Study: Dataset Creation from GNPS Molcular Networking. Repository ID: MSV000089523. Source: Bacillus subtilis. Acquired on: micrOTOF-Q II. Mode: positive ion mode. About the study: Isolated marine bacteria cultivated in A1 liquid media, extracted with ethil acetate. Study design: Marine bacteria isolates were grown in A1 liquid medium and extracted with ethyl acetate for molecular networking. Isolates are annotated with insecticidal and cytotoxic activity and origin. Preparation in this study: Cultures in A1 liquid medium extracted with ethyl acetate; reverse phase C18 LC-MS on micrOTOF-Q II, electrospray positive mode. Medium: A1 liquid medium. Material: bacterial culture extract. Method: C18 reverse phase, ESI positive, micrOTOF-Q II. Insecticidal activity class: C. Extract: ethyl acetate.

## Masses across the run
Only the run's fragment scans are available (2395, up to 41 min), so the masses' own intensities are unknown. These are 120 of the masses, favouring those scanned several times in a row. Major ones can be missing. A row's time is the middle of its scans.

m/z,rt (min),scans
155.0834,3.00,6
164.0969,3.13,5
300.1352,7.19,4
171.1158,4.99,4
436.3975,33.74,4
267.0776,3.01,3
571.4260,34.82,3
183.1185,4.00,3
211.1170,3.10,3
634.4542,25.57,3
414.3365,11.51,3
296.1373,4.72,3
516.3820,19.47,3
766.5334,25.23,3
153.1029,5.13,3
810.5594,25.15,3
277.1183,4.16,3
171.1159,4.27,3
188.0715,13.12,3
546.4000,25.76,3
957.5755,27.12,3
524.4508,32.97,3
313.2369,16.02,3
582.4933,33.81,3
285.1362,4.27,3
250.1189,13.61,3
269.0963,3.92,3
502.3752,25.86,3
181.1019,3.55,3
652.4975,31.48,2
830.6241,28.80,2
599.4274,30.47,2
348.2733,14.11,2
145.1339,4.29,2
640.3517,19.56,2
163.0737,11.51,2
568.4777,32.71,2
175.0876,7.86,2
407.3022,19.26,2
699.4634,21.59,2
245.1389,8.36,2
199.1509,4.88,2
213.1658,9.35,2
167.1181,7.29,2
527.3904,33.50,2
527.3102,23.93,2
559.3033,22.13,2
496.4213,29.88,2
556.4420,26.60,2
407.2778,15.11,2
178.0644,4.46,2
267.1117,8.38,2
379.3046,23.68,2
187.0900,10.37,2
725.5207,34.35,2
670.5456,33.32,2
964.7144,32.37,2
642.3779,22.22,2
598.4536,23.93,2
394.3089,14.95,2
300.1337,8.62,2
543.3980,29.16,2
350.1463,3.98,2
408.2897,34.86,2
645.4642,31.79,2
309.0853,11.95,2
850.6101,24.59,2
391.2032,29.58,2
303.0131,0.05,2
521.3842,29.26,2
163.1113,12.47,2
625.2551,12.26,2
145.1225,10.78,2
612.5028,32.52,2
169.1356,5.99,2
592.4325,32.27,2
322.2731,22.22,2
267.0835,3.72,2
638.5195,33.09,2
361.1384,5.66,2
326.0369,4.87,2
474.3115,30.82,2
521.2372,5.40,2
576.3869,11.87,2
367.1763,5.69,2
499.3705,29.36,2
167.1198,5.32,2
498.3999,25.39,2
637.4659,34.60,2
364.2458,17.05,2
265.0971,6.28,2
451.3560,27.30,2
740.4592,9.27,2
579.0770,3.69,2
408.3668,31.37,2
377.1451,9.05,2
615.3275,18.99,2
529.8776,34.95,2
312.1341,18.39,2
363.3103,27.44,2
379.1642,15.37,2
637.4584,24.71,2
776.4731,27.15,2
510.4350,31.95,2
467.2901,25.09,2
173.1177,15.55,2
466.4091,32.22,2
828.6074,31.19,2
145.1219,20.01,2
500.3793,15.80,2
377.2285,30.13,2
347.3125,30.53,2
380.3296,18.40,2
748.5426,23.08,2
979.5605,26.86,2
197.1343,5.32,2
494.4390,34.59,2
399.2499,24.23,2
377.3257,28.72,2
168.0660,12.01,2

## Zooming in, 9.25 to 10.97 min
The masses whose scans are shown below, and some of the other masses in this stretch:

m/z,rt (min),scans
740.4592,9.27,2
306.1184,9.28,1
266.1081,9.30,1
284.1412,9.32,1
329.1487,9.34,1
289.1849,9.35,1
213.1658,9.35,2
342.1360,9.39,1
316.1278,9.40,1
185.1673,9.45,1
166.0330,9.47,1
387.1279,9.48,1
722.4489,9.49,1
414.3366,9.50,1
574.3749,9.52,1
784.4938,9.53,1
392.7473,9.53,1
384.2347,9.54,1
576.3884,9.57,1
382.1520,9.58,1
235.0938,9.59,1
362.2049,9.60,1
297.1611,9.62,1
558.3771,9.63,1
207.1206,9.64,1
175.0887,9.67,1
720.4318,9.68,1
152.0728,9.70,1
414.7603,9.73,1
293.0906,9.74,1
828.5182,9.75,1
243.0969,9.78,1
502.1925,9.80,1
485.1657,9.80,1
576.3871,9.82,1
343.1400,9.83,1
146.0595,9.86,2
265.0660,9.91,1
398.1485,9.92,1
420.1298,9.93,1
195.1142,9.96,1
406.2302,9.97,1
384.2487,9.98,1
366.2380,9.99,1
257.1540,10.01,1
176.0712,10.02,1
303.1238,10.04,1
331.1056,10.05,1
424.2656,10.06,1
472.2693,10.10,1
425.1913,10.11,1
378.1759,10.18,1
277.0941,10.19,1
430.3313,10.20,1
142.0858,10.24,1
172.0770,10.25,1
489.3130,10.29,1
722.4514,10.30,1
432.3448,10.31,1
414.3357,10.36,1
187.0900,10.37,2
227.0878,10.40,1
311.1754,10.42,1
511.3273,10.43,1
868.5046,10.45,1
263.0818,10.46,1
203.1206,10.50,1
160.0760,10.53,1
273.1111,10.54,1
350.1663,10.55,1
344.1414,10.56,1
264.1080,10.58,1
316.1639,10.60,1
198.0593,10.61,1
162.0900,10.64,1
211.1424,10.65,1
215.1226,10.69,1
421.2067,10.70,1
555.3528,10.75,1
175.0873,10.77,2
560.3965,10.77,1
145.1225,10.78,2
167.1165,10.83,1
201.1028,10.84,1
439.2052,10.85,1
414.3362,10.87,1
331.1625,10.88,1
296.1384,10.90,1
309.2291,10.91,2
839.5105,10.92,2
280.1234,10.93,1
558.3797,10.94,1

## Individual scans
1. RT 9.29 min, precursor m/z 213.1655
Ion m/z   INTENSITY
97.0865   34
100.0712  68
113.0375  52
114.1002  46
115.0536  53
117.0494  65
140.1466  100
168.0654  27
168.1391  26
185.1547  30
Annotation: Unknown.

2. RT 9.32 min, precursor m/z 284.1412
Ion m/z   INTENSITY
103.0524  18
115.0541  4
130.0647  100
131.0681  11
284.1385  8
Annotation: [M+H]+ of C16H17N3O2; a weak lead is cyclo(L-Trp-L-Pro), O=C1NC(Cc2c[nH]c3ccccc23)C(=O)N2CCCC12 or something close to it.
Assigned peaks:
  284.1385 C16H18N3O2+ (precursor)
  130.0647 C9H8N+ (loss of C7H10N2O2)
  103.0524 C8H7+ (loss of C8H11N3O2)
Possible structures for C16H17N3O2 [M+H]+ (probability):
  cyclo(L-Trp-L-Pro), O=C1NC(Cc2c[nH]c3ccccc23)C(=O)N2CCCC12, p=0.40
  other, p=0.60

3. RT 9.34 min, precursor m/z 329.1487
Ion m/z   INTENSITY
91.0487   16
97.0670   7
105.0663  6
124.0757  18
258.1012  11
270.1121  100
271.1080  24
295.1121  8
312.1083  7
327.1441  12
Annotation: Formula candidates: C18H21N2O4+ 0.33.

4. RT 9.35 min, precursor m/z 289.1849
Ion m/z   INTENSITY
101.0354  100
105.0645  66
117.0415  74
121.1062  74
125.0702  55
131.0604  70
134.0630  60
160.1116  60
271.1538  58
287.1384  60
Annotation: No confident match or formula.

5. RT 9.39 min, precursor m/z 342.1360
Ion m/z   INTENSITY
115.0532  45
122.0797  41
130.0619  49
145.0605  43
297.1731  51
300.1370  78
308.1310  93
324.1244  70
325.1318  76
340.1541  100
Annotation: Precursor loses H2O to 324.1244. Fragments with one fitting formula: 122.0797 C4H12NO3+.

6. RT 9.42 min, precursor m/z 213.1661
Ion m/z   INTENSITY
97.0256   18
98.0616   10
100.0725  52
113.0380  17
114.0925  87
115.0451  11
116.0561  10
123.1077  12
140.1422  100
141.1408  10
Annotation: Not annotated.

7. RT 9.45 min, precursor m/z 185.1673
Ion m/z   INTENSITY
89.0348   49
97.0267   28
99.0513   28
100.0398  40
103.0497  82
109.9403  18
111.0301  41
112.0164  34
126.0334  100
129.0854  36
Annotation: Unassigned.

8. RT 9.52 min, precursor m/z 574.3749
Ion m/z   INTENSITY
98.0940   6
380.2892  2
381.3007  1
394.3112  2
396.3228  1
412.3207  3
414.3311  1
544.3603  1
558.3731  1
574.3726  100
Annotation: Ion C33H52NO7+, likely [M+H]+ of C33H51NO7; structure open.
Assigned peaks:
  574.3726 C33H52NO7+ (precursor)
  544.3603 C32H50NO6+ (loss of CH2O)
  412.3207 C27H42NO2+ (loss of C6H10O5)
  396.3228 C27H42NO+ (loss of C6H10O6)
  394.3112 C27H40NO+ (loss of C6H12O6)

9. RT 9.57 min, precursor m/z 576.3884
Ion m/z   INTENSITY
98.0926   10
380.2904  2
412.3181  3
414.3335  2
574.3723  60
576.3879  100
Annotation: The ion is C33H54NO7+.

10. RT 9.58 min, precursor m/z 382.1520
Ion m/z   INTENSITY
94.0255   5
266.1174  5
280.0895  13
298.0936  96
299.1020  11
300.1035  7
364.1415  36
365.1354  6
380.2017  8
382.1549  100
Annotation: Precursor loses H2O to 364.1415.

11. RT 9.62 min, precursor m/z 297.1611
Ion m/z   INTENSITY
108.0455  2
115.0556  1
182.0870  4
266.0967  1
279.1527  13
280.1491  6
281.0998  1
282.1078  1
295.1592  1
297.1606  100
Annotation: Tentative composition C18H21N2O2+.

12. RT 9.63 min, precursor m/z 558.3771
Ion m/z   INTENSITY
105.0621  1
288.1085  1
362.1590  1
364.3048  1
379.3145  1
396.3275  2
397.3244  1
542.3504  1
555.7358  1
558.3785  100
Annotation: Tentative composition C33H52NO6+. This ion alone may not settle the call.

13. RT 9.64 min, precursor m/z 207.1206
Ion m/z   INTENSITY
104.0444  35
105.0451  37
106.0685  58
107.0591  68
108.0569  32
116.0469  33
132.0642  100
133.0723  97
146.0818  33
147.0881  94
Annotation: Fragments with one fitting formula: 132.0642 C5H10NO3+.

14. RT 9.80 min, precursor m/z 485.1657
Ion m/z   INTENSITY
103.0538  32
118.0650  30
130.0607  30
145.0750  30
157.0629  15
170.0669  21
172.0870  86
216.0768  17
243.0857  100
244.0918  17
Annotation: Possibly a dimer of the ion at 243.0857. Fragments with one fitting formula: 118.0650 C8H8N+.

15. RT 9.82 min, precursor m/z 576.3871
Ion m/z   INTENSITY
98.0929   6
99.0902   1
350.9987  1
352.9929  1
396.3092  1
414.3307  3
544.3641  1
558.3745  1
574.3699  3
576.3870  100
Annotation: Precursor loses H2O to 558.3745, C6H10O5 to 414.3307. Fragments with one fitting formula: 99.0902 C5H11N2+.

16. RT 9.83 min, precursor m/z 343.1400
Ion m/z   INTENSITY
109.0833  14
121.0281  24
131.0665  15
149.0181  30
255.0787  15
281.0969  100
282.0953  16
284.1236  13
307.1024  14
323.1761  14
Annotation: No confident match or formula.

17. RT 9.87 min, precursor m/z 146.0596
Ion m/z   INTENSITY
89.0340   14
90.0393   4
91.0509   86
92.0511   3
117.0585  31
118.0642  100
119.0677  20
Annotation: [M+H]+ of 6-Quinolinol (C9H7NO); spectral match. Oc1ccc2ncccc2c1 Could also be Indole-4-carboxaldehyde (O=Cc1cccc2[nH]ccc12).
Assigned peaks:
  118.0642 C8H8N+ (loss of CO)

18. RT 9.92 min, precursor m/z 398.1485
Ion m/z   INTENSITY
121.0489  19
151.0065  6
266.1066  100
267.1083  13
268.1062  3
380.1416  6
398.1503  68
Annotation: Ion C16H24N5O5S+, likely [M+H]+ of C16H23N5O5S; structure open. Likely class: Purine nucleosides.
Assigned peaks:
  398.1503 C16H24N5O5S+ (precursor)
  266.1066 C11H16N5OS+ (loss of C5H8O4)
Possible structures for C16H23N5O5S [M+H]+ (probability):
  2-Methylthioribosyl-trans-zeatin, CSc1nc(NCC=C(C)CO)c2ncn(C3OC(CO)C(O)C3O)c2n1, p=0.15
  CSc1nc(NC(O)C=C(C)C)c2ncn(C3OC(CO)C(O)C3O)c2n1, p=0.11
  other, p=0.74

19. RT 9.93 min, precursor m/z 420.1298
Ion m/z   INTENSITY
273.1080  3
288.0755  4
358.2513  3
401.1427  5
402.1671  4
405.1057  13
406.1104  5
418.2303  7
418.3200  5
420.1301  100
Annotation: Comes out with scan 18, and the two masses fit one molecule, C16H23N5O5S, as [M+H]+ there and [M+Na]+ here. That would make the ion C16H23N5NaO5S+.

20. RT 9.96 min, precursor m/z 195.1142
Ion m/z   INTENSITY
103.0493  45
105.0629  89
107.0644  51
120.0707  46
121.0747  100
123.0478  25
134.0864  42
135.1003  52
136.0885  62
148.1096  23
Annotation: Tentative composition C10H15N2O2+. Some main peaks are unassigned, so the spectrum may be mixed.

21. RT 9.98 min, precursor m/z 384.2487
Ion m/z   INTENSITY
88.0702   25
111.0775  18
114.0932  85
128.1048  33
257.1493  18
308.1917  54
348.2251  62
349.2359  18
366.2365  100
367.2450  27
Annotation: Precursor loses H2O to 366.2365, 2 H2O to 348.2251.

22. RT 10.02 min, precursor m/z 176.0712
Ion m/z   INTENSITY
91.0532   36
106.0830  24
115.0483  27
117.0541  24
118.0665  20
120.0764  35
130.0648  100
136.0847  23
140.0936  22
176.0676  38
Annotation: Ion C10H10NO2+, likely [M+H]+ of C10H9NO2; structure open.

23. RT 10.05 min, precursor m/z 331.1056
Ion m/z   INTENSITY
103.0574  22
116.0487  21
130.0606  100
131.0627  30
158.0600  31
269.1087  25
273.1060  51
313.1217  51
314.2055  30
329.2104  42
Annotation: No annotation.

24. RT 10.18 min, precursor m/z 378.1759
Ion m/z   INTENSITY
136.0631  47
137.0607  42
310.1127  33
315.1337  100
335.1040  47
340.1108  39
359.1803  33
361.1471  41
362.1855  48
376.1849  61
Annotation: Precursor loses NH3 to 361.1471, C5H8 to 310.1127.

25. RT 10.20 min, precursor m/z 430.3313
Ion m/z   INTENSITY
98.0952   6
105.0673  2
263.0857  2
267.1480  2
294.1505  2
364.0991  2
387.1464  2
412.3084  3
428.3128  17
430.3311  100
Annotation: Tentative composition C27H44NO3+.

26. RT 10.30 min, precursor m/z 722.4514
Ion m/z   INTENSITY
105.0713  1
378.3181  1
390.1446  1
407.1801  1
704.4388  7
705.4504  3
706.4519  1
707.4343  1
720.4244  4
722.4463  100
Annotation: Precursor loses H2O to 704.4388. Formula candidates: C36H68NO11S+ 0.21.

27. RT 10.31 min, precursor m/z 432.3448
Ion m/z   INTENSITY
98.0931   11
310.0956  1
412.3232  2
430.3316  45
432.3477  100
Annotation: Formula candidates: C27H46NO3+ 0.16.

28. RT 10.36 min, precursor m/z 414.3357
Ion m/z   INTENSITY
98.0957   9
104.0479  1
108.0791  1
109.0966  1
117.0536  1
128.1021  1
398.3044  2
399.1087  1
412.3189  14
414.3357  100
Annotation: Tentative composition C27H44NO2+.

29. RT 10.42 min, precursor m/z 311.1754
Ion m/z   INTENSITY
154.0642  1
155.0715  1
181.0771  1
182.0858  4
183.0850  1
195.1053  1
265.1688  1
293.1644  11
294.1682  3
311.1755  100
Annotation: Ion C19H23N2O2+, likely [M+H]+ of C19H22N2O2; structure open.
Assigned peaks:
  311.1755 C19H23N2O2+ (precursor)
  293.1644 C19H21N2O+ (loss of H2O)
  265.1688 C18H21N2+ (loss of CH2O2)
  181.0771 C12H9N2+ (loss of C7H14O2)
  154.0642 C11H8N+ (loss of C8H15NO2)
Possible structures for C19H22N2O2 [M+H]+ (probability):
  O=C(O)CCCCCCCc1nccc2c1[nH]c1ccccc12 (in silico), p=0.17
  9-cyclopenta[f]indazol-3-ylnonanoic acid, O=C(O)CCCCCCCCC1=NN=c2cc3c(cc21)=CC=C3, p=0.12
  other, p=0.71

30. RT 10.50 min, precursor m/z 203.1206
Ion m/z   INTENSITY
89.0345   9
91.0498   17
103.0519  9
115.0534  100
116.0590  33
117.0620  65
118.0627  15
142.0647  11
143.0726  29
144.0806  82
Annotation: Unassigned.

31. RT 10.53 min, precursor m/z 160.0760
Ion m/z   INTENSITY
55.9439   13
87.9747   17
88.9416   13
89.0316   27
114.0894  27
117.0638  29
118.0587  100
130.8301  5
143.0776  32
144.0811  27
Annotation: Tentative composition C10H10NO+. Some main peaks are unassigned, so the spectrum may be mixed.

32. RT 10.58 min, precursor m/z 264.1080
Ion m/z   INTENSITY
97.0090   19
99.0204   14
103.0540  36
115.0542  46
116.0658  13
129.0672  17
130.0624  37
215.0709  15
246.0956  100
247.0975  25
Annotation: Precursor loses H2O to 246.0956. Fragments with one fitting formula: 115.0542 C9H7+.

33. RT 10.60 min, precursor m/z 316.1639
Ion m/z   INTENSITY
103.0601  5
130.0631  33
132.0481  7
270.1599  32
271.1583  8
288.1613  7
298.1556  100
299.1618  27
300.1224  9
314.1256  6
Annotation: Formula candidates: C17H22N3O3+ 0.53. Top candidate: [M+H]+ of C17H21N3O3. If C17H22N3O3+: peaks explained: 298.1556 C17H20N3O2+, 270.1599 C16H20N3O+, 130.0631 C9H8N+. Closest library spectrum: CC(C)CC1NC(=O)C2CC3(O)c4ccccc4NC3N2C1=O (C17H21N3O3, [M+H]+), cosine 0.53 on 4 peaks; too weak to name it.

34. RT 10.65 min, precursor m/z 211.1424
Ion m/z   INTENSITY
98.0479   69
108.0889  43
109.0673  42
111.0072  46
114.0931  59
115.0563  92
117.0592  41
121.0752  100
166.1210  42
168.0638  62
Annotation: Precursor loses CH3NO to 166.1210.

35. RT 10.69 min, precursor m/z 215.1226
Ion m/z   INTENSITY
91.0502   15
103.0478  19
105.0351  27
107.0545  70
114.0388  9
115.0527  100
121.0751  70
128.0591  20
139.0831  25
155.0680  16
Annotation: Not annotated.

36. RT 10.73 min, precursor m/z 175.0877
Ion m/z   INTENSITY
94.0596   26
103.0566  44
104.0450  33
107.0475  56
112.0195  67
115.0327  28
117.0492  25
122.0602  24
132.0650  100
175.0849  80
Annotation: Tentative composition C10H11N2O+. This scan alone may not settle the call. Some main peaks are unassigned, so the spectrum may be mixed.

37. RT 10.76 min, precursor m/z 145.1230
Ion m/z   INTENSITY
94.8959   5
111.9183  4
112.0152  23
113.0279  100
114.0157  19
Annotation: Tentative composition C8H17O2+. This scan alone may not settle the call. Some main peaks are unassigned, so the spectrum may be mixed.

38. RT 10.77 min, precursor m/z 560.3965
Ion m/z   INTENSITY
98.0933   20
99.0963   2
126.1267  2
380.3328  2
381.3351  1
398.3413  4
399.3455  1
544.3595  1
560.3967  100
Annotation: Tentative composition C33H54NO6+.

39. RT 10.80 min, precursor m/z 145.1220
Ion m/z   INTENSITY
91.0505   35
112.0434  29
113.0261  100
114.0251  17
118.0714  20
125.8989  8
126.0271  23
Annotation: Tentative composition C8H17O2+. This scan alone may not settle the call. Some main peaks are unassigned, so the spectrum may be mixed.

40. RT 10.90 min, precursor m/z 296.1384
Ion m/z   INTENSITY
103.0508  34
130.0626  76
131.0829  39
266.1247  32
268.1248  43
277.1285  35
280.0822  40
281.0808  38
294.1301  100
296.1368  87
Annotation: Precursor loses CH2O to 266.1247.

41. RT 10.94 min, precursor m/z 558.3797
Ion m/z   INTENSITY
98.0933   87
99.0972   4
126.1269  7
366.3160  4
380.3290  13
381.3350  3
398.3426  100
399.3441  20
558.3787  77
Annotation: Ion C33H52NO6+, likely [M+H]+ of C33H51NO6; structure open.
Assigned peaks:
  558.3787 C33H52NO6+ (precursor)
  398.3426 C27H44NO+ (loss of C6H8O5)
  380.3290 C27H42N+ (loss of C6H10O6)
  366.3160 C26H40N+ (loss of C7H12O6)
  126.1269 C8H16N+

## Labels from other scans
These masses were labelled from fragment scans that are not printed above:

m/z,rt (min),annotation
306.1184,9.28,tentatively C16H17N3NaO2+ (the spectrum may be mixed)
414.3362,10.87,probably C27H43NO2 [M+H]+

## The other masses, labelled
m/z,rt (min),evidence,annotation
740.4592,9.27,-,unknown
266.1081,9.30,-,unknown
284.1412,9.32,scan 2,"tentatively cyclo(L-Trp-L-Pro) or an isomer, C16H17N3O2 [M+H]+"
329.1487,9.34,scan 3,unknown
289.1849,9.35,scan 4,unknown
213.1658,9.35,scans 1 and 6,unknown
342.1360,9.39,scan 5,unknown
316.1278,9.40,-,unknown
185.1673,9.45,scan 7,unknown
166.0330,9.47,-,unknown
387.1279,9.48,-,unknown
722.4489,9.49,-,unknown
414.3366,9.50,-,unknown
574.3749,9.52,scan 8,probably C33H51NO7 [M+H]+
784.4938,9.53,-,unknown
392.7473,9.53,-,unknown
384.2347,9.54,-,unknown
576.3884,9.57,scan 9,probably C33H54NO7+
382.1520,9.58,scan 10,unknown
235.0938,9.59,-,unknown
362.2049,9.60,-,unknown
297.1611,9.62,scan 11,tentatively C18H21N2O2+
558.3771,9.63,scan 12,tentatively C33H52NO6+
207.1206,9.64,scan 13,unknown
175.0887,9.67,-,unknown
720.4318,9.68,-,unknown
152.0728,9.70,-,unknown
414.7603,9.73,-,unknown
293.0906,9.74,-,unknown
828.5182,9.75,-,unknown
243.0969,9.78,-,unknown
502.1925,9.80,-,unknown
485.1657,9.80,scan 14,unknown
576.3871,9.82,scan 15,unknown
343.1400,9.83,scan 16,unknown
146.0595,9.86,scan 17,"putatively 6-Quinolinol or an isomer, C9H7NO [M+H]+"
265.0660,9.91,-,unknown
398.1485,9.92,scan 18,probably C16H23N5O5S [M+H]+
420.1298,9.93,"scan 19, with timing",probably [M+Na]+ of the molecule that gives 398.1485 (C16H23N5O5S)
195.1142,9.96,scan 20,tentatively C10H15N2O2+ (the spectrum may be mixed)
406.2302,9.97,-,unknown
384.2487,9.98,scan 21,unknown
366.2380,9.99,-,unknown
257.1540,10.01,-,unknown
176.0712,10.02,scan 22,probably C10H9NO2 [M+H]+
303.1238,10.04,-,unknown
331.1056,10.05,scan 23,unknown
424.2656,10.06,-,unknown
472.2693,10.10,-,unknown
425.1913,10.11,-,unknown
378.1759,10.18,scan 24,unknown
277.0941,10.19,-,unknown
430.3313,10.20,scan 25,tentatively C27H44NO3+
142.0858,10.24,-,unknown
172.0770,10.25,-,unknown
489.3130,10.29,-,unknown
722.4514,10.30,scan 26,unknown
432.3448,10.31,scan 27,unknown
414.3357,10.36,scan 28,tentatively C27H44NO2+
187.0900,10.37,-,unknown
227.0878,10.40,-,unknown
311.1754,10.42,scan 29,probably C19H22N2O2 [M+H]+
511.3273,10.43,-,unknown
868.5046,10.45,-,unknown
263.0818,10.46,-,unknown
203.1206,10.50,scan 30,unknown
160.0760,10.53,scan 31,tentatively C10H10NO+ (the spectrum may be mixed)
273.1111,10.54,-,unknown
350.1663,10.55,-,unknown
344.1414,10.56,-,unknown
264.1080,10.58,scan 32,unknown
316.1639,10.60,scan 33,unknown
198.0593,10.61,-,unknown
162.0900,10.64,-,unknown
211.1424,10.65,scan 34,unknown
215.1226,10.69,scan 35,unknown
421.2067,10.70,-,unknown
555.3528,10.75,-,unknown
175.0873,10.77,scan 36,tentatively C10H11N2O+ (the spectrum may be mixed)
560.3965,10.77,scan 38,tentatively C33H54NO6+
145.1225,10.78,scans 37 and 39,tentatively C8H17O2+ (the spectrum may be mixed)
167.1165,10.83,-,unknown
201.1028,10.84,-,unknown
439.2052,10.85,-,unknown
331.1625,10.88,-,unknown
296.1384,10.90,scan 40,unknown
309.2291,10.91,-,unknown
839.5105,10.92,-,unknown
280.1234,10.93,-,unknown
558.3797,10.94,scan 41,probably C33H51NO6 [M+H]+

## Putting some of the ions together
- At 9.92 min, 2 masses probably come from one molecule, C16H23N5O5S: 398.1485 [M+H]+ and 420.1298 [M+Na]+.